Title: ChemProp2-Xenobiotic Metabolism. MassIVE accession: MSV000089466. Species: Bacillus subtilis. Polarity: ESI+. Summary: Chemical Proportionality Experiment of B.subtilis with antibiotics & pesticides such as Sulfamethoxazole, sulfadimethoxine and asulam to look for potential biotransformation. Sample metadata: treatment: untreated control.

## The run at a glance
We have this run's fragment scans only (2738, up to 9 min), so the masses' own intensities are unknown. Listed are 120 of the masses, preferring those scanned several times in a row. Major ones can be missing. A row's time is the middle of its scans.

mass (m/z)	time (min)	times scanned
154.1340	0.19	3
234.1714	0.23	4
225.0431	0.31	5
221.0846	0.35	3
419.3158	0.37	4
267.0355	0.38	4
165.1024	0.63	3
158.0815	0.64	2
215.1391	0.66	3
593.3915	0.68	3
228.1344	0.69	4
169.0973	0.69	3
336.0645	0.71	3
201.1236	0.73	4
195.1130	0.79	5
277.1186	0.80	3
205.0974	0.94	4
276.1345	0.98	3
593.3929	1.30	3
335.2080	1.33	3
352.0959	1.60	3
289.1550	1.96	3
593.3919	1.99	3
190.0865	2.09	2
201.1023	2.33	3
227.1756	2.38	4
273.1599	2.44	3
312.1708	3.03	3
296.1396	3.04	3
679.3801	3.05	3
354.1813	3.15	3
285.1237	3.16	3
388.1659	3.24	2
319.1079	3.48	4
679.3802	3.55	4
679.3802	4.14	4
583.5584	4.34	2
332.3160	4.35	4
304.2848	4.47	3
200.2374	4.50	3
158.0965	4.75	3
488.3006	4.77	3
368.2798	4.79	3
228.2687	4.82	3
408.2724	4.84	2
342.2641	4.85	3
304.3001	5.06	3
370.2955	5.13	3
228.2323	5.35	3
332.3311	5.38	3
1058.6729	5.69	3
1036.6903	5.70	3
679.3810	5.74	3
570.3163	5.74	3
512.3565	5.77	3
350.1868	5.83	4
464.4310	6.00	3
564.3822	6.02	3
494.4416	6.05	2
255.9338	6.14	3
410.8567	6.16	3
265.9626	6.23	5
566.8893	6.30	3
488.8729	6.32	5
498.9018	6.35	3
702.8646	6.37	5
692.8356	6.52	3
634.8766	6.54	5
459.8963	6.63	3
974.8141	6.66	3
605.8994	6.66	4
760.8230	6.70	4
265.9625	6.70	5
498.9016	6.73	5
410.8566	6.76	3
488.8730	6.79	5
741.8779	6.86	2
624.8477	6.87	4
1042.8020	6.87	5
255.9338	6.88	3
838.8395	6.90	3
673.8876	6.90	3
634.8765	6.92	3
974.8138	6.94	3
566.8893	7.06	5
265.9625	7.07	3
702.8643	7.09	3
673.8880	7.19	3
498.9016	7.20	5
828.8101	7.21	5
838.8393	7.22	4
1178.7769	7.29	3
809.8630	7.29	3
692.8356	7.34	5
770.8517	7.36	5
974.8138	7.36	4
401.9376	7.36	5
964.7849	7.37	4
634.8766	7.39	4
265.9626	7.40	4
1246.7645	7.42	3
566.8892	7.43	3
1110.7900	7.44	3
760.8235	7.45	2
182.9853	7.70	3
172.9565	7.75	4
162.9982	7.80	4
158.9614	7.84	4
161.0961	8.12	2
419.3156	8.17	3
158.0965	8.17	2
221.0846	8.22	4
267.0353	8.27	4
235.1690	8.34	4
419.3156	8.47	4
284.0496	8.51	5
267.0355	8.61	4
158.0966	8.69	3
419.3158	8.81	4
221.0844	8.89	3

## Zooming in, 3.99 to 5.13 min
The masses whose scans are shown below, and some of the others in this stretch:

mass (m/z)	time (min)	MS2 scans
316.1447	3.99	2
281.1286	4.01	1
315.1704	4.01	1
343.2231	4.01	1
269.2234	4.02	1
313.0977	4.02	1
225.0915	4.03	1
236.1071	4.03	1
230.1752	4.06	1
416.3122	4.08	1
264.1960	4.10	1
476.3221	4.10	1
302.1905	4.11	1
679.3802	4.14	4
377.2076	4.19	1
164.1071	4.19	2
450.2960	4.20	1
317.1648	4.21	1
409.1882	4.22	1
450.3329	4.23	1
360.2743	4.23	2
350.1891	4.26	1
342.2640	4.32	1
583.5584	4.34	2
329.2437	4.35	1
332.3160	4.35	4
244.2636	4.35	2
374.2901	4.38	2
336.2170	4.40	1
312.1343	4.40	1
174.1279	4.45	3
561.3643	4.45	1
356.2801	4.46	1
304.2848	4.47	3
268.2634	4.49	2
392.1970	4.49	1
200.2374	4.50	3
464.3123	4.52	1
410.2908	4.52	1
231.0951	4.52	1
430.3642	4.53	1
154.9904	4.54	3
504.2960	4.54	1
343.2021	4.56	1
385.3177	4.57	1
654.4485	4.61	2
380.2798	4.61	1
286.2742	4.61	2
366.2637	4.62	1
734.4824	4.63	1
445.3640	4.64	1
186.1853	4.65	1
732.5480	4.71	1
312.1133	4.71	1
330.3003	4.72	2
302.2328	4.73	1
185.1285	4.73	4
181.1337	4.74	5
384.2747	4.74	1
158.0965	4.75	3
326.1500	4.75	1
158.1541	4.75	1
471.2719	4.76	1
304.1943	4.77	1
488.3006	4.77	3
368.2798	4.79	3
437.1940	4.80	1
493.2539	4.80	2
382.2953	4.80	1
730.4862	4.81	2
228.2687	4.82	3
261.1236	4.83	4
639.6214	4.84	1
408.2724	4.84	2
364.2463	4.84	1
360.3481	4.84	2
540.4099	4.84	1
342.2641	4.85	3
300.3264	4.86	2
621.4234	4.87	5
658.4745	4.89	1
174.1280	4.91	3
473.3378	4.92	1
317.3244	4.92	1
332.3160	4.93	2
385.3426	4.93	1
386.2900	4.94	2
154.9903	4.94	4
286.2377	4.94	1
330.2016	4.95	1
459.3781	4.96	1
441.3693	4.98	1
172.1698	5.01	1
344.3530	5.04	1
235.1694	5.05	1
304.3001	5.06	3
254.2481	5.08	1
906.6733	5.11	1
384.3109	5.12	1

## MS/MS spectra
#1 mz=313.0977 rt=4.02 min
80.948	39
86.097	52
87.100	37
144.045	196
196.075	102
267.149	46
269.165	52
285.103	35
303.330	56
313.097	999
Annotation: Neutral losses: CO to 285.103. Small ions: 86.097 C5H12N+.

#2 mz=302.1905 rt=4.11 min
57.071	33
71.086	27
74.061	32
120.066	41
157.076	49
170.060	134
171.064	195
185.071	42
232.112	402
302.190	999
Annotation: Small ions: 74.061 C3H8NO+, 71.086 C5H11+.

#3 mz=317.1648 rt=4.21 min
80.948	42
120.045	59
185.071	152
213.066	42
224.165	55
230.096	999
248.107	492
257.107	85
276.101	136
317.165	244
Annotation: Ion C21H21N2O+, likely [M+H]+ of C21H20N2O; structure open. Estimated probability 0.81.
Assigned peaks:
- 317.165 precursor
- 257.107 C18H13N2+ (loss of C3H8O)
- 248.107 C17H14NO+ (loss of C4H7N)
- 230.096 C17H12N+ (loss of C4H9NO)
- 185.071 C11H9N2O+
- 120.045 C7H6NO+

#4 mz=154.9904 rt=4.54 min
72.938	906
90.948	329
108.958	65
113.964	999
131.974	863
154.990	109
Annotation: Likely inorganic or metal-containing ion. Estimated probability 0.80.

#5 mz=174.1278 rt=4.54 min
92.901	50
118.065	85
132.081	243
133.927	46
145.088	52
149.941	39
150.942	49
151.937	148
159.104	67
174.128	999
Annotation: [M+H]+ of C12H15N, probably 2,2,4-Trimethyl-1,2-dihydroquinoline, CC1=CC(C)(C)Nc2ccccc21. Estimated probability 0.81. Class: Quinolines and derivatives.
Chance of each structure for C12H15N [M+H]+:
- 2,2,4-Trimethyl-1,2-dihydroquinoline, CC1=CC(C)(C)Nc2ccccc21 (81%)
- not listed (19%)
Assigned peaks:
- 174.128 precursor
- 159.104 C11H13N+•
- 145.088 C10H11N+•
- 132.081 C9H10N+ (loss of C3H6)
- 118.065 C8H8N+ (loss of C4H8)

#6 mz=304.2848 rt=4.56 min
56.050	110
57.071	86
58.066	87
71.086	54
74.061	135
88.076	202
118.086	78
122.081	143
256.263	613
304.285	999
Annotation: Tentatively N,N-bis(2-hydroxyethyl)tridecan-1-amine oxide, CCCCCCCCCCCCC[N+]([O-])(CCO)CCO or a related isomer (C17H37NO3, [M+H]+). Estimated probability 0.56. Class: Organonitrogen compounds.
Assigned peaks:
- 304.285 precursor
- 256.263 C16H34NO+ (loss of CH4O2)
- 122.081 C4H12NO3+
- 118.086 C5H12NO2+
- 88.076 C4H10NO+
- 74.061 C3H8NO+
- 71.086 C5H11+
- 58.066 C3H8N+
- 57.071 C4H9+
- 56.050 C3H6N+

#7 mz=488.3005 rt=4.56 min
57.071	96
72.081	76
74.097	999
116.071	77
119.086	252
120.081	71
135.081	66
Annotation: Ranked ion formulas (unconfirmed): C28H42NO6+, score 0.75. Under C28H42NO6+: assigned ions: 135.081 C9H11O+, 120.081 C8H10N+, 119.086 C9H11+, 116.071 C5H10NO2+, 74.097 C4H12N+, 72.081 C4H10N+, 57.071 C4H9+.

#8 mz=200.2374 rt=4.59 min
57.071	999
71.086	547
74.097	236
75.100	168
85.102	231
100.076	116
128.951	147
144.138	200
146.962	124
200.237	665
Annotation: Ion formula probably C13H30N+. This spectrum alone may not be enough to confirm it. Estimated probability 0.82.
Assigned peaks:
- 200.237 precursor
- 85.102 C6H13+
- 74.097 C4H12N+
- 71.086 C5H11+
- 57.071 C4H9+

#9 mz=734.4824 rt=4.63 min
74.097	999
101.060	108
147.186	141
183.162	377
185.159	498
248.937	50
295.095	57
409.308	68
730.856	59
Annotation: Small ions: 101.060 C5H9O2+, 74.097 C4H12N+.

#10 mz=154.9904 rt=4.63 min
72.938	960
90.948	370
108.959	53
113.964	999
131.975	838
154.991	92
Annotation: Likely inorganic or metal-containing ion. Estimated probability 0.80.

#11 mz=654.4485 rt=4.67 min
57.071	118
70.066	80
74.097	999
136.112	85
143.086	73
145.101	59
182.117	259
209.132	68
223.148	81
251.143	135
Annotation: Small ions: 145.101 C11H13+, 143.086 C11H11+, 136.112 C9H14N+, 74.097 C4H12N+, 70.066 C4H8N+.

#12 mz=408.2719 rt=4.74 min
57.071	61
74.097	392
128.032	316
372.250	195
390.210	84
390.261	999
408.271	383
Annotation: Ion formula probably C21H39NNaO5+. Estimated probability 0.70.
Assigned peaks:
- 408.271 precursor
- 390.261 C21H37NNaO4+ (loss of H2O)
- 128.032 C3H7NNaO3+
- 74.097 C4H12N+
- 57.071 C4H9+

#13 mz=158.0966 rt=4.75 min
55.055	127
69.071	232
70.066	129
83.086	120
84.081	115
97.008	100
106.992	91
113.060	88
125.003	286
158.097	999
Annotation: Ion formula probably C11H12N+. May be an in-source fragment.

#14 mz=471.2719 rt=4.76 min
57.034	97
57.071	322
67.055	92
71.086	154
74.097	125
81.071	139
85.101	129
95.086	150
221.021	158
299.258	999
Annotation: Probably LPG 15:0, C21H43O9P, as [M+H]+. Estimated probability 0.80.
Assigned peaks:
- 299.258 C18H35O3+
- 221.021 C7H10O6P+
- 95.086 C7H11+
- 85.101 C6H13+
- 81.071 C6H9+
- 71.086 C5H11+
- 67.055 C5H7+
- 57.071 C4H9+
- 57.034 C3H5O+

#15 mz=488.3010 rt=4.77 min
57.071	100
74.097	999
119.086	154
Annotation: Ion formula probably C28H42NO6+. A better scan would help confirm this. Estimated probability 0.73.
Assigned peaks:
- 119.086 C9H11+
- 74.097 C4H12N+
- 57.071 C4H9+

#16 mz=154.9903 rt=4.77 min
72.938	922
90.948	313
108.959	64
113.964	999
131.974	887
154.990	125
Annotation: Likely inorganic or metal-containing ion. Estimated probability 0.80.

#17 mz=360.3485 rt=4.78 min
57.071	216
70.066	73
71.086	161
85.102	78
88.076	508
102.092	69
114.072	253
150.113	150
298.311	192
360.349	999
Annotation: Ion formula probably C21H46NO3+. Estimated probability 0.82.
Assigned peaks:
- 360.349 precursor
- 298.311 C19H40NO+ (loss of C2H6O2)
- 150.113 C6H16NO3+
- 102.092 C5H12NO+
- 88.076 C4H10NO+
- 85.102 C6H13+
- 71.086 C5H11+
- 70.066 C4H8N+
- 57.071 C4H9+

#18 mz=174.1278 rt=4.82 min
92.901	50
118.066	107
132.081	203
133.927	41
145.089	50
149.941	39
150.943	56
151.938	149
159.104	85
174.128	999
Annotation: [M+H]+ of C12H15N, probably 2,2,4-Trimethyl-1,2-dihydroquinoline, CC1=CC(C)(C)Nc2ccccc21.

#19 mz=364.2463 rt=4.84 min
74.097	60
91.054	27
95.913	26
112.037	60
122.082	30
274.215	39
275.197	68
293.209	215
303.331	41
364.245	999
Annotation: Ion formula probably C19H35NNaO4+. Estimated probability 0.86.
Assigned peaks:
- 364.245 precursor
- 293.209 C16H30NaO3+ (loss of C3H5NO)
- 274.215 C16H29NNaO+ (loss of C3H6O3)
- 122.082 C4H12NO3+
- 112.037 C3H7NNaO2+
- 91.054 C7H7+
- 74.097 C4H12N+

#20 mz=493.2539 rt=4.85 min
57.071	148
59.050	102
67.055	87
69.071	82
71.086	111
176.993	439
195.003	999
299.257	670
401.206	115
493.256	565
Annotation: Appears at about the same time as scan 14, and together they fit one molecule, C21H43O9P, as [M+H]+ there and [M+Na]+ here. Probably LPG 15:0, C21H43O9P, as [M+Na]+. Estimated probability 0.89.
Assigned peaks:
- 493.256 precursor
- 195.003 C3H9NaO6P+
- 176.993 C3H7NaO5P+
- 71.086 C5H11+
- 69.071 C5H9+
- 67.055 C5H7+
- 59.050 C3H7O+
- 57.071 C4H9+

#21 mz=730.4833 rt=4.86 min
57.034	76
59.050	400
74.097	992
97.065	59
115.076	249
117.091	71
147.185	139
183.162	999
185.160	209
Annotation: Small ions: 117.091 C6H13O2+, 115.076 C6H11O2+, 97.065 C6H9O+, 74.097 C4H12N+, 57.034 C3H5O+.

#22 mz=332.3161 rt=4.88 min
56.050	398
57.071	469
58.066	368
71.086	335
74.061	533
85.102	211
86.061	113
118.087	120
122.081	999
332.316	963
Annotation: The ion is C19H42NO3+. Estimated probability 0.95. Class: Organonitrogen compounds.
Chance of each structure for C19H42NO3 [M]+:
- CCCCCCCCCCCCCCC[N+](O)(CCO)CCO (in silico) (15%)
- not listed (85%)
Assigned peaks:
- 332.316 precursor
- 122.081 C4H12NO3+
- 118.087 C5H12NO2+
- 86.061 C4H8NO+
- 85.102 C6H13+
- 74.061 C3H8NO+
- 71.086 C5H11+
- 58.066 C3H8N+
- 57.071 C4H9+
- 56.050 C3H6N+

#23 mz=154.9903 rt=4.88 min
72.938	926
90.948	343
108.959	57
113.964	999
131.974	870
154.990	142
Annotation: Likely inorganic or metal-containing ion. Estimated probability 0.80.

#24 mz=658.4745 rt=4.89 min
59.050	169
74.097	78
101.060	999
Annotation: Ion C32H68NO12+, likely [M+NH4]+ of C32H64O12; structure open. Estimated probability 0.75.
Chance of each structure for C32H64O12 [M+NH4]+:
- CC(=O)OC(C)COC(C)COC(C)COC(C)COC(C)COC(C)COC(C)COC(C)COC(C)COC(C)CO (in silico) (6%)
- CC(=O)OCC(C)OCC(C)OCC(C)OCC(C)OCC(C)OCC(C)OCC(C)OCC(C)OCC(C)OCC(C)O (in silico) (4%)
- CCC(=O)OCCOCC(C)OCC(C)OCC(C)OCC(C)OCC(C)OCC(C)OCC(C)OCC(C)OCC(C)O (in silico) (3%)
- not listed (87%)
Assigned peaks:
- 101.060 C5H9O2+
- 59.050 C3H7O+

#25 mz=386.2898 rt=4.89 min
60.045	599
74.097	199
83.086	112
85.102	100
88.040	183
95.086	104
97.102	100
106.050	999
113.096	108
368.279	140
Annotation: Ion C21H40NO5+, likely [M+H]+ of C21H39NO5; structure open. Estimated probability 0.98. Class: Carboxylic acids and derivatives.
Assigned peaks:
- 368.279 C21H38NO4+ (loss of H2O)
- 113.096 C7H13O+
- 106.050 C3H8NO3+
- 97.102 C7H13+
- 95.086 C7H11+
- 88.040 C3H6NO2+
- 85.102 C6H13+
- 83.086 C6H11+
- 74.097 C4H12N+
- 60.045 C2H6NO+

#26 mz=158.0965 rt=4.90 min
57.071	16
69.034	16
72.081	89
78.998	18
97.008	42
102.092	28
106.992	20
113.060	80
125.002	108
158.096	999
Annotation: No confident match or formula.

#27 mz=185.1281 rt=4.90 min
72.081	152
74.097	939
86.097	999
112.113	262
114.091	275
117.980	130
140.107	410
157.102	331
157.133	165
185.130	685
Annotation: The ion is C9H17N2O2+. Estimated probability 1.00. Class: Carboxylic acids and derivatives.
Chance of each structure for C9H16N2O2 [M+H]+:
- 3-methyl-6-(2-methylpropyl)piperazine-2,5-dione, CC(C)CC1NC(=O)C(C)NC1=O (16%)
- 3-[(2S)-Butan-2-yl]-6-methylpiperazine-2,5-dione, CCC(C)C1NC(=O)C(C)NC1=O (8%)
- not listed (76%)
Assigned peaks:
- 185.130 precursor
- 157.133 C8H17N2O+ (loss of CO)
- 140.107 C8H14NO+ (loss of CH3NO)
- 114.091 C6H12NO+ (loss of C3H5NO)
- 112.113 C7H14N+ (loss of C2H3NO2)
- 86.097 C5H12N+ (loss of C4H5NO2)
- 74.097 C4H12N+
- 72.081 C4H10N+

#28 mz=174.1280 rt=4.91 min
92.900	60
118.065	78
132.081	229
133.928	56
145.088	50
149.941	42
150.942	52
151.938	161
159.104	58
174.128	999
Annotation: [M+H]+ of C12H15N, probably 2,2,4-Trimethyl-1,2-dihydroquinoline, CC1=CC(C)(C)Nc2ccccc21. Estimated probability 0.82.
Chance of each structure for C12H15N [M+H]+:
- 2,2,4-Trimethyl-1,2-dihydroquinoline, CC1=CC(C)(C)Nc2ccccc21 (82%)
- not listed (18%)
Assigned peaks:
- 174.128 precursor
- 159.104 C11H13N+•
- 145.088 C10H11N+•
- 132.081 C9H10N+ (loss of C3H6)
- 118.065 C8H8N+ (loss of C4H8)

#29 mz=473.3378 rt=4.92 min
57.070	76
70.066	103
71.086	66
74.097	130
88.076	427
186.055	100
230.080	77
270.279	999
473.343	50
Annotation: Ranked ion formulas (unconfirmed): C28H45N2O4+, score 0.87. Top candidate: [M+H]+ of C28H44N2O4. Under C28H45N2O4+: fragment formulas: 270.279 C17H36NO+, 186.055 C11H8NO2+, 88.076 C4H10NO+, 74.097 C4H12N+, 71.086 C5H11+, 70.066 C4H8N+, 57.070 C4H9+.

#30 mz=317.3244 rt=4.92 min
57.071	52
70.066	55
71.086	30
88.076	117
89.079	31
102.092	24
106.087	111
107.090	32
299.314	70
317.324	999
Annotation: The ion is C19H42NO2+. The selected precursor is its M+1 isotope peak. Estimated probability 0.93.

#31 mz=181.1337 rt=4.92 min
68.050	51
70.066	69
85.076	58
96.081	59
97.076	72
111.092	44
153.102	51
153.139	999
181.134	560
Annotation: The ion is C10H17N2O+. Estimated probability 1.00. Class: Carboxylic acids and derivatives.
Assigned peaks:
- 181.134 precursor
- 153.139 C9H17N2+ (loss of CO)
- 153.102 C8H13N2O+ (loss of C2H4)
- 111.092 C6H11N2+ (loss of C4H6O)
- 97.076 C5H9N2+ (loss of C5H8O)
- 96.081 C6H10N+ (loss of C4H7NO)
- 85.076 C4H9N2+ (loss of C6H8O)
- 70.066 C4H8N+
- 68.050 C4H6N+

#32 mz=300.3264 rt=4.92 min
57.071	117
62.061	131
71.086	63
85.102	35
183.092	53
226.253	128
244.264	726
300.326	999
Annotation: Ion C19H42NO+, likely [M+H]+ of C19H41NO; structure open. Estimated probability 0.93.
Assigned peaks:
- 300.326 precursor
- 244.264 C15H34NO+ (loss of C4H8)
- 226.253 C15H32N+ (loss of C4H10O)
- 85.102 C6H13+
- 71.086 C5H11+
- 62.061 C2H8NO+
- 57.071 C4H9+

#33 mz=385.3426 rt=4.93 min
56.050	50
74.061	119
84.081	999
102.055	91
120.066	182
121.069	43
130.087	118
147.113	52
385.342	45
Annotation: Ion C22H45N2O3+, likely [M+H]+ of C22H44N2O3; structure open. Estimated probability 0.90. Class: Carboxylic acids and derivatives.
Chance of each structure for C22H44N2O3 [M+H]+:
- Lys-C16:0, CCCCCCCCCCCCCCCC(=O)NC(CCCCN)C(=O)O (21%)
- 2-amino-6-(hexadecanoylamino)hexanoic acid, CCCCCCCCCCCCCCCC(=O)NCCCCC(N)C(=O)O (7%)
- not listed (72%)
Assigned peaks:
- 385.342 precursor
- 147.113 C6H15N2O2+
- 130.087 C6H12NO2+
- 120.066 C4H10NO3+
- 102.055 C4H8NO2+
- 84.081 C5H10N+
- 74.061 C3H8NO+
- 56.050 C3H6N+

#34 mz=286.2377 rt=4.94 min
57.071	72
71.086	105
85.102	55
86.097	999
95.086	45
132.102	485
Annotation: Tentatively 2-(decanoylamino)hexanoic acid, CCCCCCCCCC(=O)NC(CCCC)C(=O)O or a related isomer (C16H31NO3, [M+H]+). Estimated probability 0.51. Class: Carboxylic acids and derivatives.
Assigned peaks:
- 132.102 C6H14NO2+
- 95.086 C7H11+
- 86.097 C5H12N+
- 85.102 C6H13+
- 71.086 C5H11+
- 57.071 C4H9+

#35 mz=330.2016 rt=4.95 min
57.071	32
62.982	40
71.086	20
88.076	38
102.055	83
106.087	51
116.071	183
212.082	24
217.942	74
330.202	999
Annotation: Elutes with scan 34, and the two masses fit one molecule, C16H31NO3, as [M+H]+ there and [M+2Na-H]+ here. From this scan alone: Small ions: 116.071 C5H10NO2+, 106.087 C4H12NO2+, 102.055 C4H8NO2+, 88.076 C4H10NO+, 71.086 C5H11+.

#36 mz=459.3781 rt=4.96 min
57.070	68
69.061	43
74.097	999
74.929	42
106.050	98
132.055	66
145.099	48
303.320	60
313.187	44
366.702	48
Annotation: Small ions: 106.050 C3H8NO3+, 74.097 C4H12N+, 57.070 C4H9+.

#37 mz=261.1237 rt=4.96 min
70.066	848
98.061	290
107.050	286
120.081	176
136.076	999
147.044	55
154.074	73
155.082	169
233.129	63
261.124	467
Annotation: [M+H]+, C14H16N2O3, O=C1C(Cc2ccc(O)cc2)N=C(O)C2CCCN12, cyclo(tyrosyl-prolyl) [level 2].
Assigned peaks:
- 261.124 precursor
- 233.129 C13H17N2O2+ (loss of CO)
- 155.082 C7H11N2O2+ (*C1N=C(O)C2CCCN2C1=O)
- 147.044 C9H7O2+
- 136.076 C8H10NO+ tyrosine immonium
- 107.050 C7H7O+ hydroxybenzyl
- 98.061 C5H8NO+
- 70.066 C4H8N+ pyrrolinium (proline/pyrrolidine immonium)

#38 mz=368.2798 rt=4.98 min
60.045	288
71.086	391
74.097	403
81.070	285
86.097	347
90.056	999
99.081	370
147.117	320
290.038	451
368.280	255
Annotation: The ion is C21H38NO4+. Estimated probability 1.00.
Assigned peaks:
- 368.280 precursor
- 147.117 C11H15+
- 99.081 C6H11O+
- 90.056 C3H8NO2+
- 86.097 C5H12N+
- 81.070 C6H9+
- 74.097 C4H12N+
- 71.086 C5H11+
- 60.045 C2H6NO+

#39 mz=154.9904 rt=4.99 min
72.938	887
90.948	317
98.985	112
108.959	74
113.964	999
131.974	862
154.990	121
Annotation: Likely inorganic or metal-containing ion. Estimated probability 0.80.

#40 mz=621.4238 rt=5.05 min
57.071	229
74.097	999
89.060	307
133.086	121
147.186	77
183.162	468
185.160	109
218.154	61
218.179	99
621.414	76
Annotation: Small ions: 133.086 C6H13O3+, 89.060 C4H9O2+, 74.097 C4H12N+.

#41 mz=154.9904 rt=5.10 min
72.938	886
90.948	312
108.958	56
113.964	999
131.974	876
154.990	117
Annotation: Likely inorganic or metal-containing ion. Estimated probability 0.80.

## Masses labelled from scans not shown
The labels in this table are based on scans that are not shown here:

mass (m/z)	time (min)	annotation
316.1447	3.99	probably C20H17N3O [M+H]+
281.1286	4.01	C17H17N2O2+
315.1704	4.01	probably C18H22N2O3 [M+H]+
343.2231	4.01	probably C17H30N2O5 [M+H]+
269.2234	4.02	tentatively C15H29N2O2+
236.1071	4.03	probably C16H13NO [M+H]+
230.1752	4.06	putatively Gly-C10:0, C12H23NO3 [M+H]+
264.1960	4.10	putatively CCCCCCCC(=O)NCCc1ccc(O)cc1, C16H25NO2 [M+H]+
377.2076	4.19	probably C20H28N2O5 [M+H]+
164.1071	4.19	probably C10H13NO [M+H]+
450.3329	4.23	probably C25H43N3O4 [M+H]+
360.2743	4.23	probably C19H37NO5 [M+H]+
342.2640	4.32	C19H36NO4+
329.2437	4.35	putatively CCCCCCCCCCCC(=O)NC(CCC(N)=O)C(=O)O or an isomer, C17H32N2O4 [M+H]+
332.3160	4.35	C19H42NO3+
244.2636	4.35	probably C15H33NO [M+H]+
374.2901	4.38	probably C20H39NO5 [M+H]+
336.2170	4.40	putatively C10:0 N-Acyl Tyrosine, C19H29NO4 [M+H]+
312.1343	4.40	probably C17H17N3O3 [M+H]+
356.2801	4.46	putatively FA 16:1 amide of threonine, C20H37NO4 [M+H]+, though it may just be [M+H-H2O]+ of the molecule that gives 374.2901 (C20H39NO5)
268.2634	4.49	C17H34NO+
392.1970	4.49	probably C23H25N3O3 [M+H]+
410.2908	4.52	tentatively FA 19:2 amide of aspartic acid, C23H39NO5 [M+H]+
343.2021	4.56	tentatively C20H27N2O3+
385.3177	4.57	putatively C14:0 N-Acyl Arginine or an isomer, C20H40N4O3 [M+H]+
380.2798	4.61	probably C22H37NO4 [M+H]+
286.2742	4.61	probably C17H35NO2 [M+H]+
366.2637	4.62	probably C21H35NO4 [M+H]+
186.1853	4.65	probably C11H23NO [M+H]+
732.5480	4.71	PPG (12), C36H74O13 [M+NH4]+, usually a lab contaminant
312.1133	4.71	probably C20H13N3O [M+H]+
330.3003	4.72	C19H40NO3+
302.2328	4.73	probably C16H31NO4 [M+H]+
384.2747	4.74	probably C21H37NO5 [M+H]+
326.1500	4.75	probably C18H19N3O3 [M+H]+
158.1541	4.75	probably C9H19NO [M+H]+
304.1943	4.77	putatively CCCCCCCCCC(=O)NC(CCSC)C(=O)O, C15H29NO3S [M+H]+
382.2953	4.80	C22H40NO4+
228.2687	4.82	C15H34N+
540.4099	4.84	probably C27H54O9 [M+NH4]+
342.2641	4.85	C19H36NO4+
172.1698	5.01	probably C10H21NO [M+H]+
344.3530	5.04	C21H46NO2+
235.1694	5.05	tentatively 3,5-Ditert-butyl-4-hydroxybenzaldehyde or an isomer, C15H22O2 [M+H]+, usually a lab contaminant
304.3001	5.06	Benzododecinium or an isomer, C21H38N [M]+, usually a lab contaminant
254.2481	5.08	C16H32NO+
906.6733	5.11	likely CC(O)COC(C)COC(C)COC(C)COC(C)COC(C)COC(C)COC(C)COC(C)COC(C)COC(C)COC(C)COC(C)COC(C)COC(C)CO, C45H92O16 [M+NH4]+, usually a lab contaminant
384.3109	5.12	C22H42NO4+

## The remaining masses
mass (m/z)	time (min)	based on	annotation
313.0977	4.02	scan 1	unassigned
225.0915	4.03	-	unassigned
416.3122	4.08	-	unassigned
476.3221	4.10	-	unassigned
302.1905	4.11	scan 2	unassigned
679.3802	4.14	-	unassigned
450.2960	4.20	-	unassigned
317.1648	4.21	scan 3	probably C21H20N2O [M+H]+
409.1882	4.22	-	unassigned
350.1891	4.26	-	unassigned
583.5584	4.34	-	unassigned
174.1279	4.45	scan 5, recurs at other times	likely 2,2,4-Trimethyl-1,2-dihydroquinoline, C12H15N [M+H]+, usually a lab contaminant (perhaps background, or a peak's tail)
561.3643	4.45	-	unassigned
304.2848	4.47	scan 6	tentatively N,N-bis(2-hydroxyethyl)tridecan-1-amine oxide or an isomer, C17H37NO3 [M+H]+, usually a lab contaminant
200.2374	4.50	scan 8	tentatively C13H30N+
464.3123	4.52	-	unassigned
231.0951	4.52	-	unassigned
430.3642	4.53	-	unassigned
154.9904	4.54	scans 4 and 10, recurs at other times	probably an inorganic or metal-containing ion (perhaps background, or a peak's tail)
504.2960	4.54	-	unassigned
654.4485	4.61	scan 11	unassigned
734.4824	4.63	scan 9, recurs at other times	unassigned (perhaps background, or a peak's tail)
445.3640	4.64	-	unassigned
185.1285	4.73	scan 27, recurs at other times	C9H17N2O2+ (perhaps background, or a peak's tail)
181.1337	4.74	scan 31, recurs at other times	C10H17N2O+ (perhaps background, or a peak's tail)
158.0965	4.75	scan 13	tentatively C11H12N+
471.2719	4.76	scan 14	likely LPG 15:0, C21H43O9P [M+H]+
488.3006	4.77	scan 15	tentatively C28H42NO6+
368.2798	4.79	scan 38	C21H38NO4+
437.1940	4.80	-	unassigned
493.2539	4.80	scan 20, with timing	probably [M+Na]+ of the molecule that gives 471.2719 (likely LPG 15:0)
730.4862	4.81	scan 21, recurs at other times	unassigned (perhaps background, or a peak's tail)
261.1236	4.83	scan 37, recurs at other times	putatively cyclo(tyrosyl-prolyl), C14H16N2O3 [M+H]+ (perhaps background, or a peak's tail)
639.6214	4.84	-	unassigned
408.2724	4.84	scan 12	tentatively C21H39NNaO5+
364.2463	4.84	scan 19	tentatively C19H35NNaO4+
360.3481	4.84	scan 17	tentatively C21H46NO3+
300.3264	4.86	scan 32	probably C19H41NO [M+H]+
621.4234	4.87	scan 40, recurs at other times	unassigned (perhaps background, or a peak's tail)
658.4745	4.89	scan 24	probably C32H64O12 [M+NH4]+
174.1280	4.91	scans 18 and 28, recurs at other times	likely 2,2,4-Trimethyl-1,2-dihydroquinoline, C12H15N [M+H]+, usually a lab contaminant (perhaps background, or a peak's tail)
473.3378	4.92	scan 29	unassigned
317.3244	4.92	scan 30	perhaps an isotope peak of C19H42NO2+
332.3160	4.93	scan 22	C19H42NO3+
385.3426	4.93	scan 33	probably C22H44N2O3 [M+H]+
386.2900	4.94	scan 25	probably C21H39NO5 [M+H]+
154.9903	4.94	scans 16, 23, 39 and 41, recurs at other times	probably an inorganic or metal-containing ion (perhaps background, or a peak's tail)
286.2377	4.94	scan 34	tentatively 2-(decanoylamino)hexanoic acid or an isomer, C16H31NO3 [M+H]+
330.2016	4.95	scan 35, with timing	probably [M+2Na-H]+ of the molecule that gives 286.2377 (tentatively 2-(decanoylamino)hexanoic acid or an isomer)
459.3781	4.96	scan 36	unassigned
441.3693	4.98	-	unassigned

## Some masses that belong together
- At 4.76 min, 2 masses probably come from one molecule, likely LPG 15:0 (C21H43O9P): 471.2719 [M+H]+ and 493.2539 [M+Na]+.
- At 4.94 min, 2 masses probably come from one molecule, tentatively 2-(decanoylamino)hexanoic acid or an isomer (C16H31NO3): 286.2377 [M+H]+ and 330.2016 [M+2Na-H]+.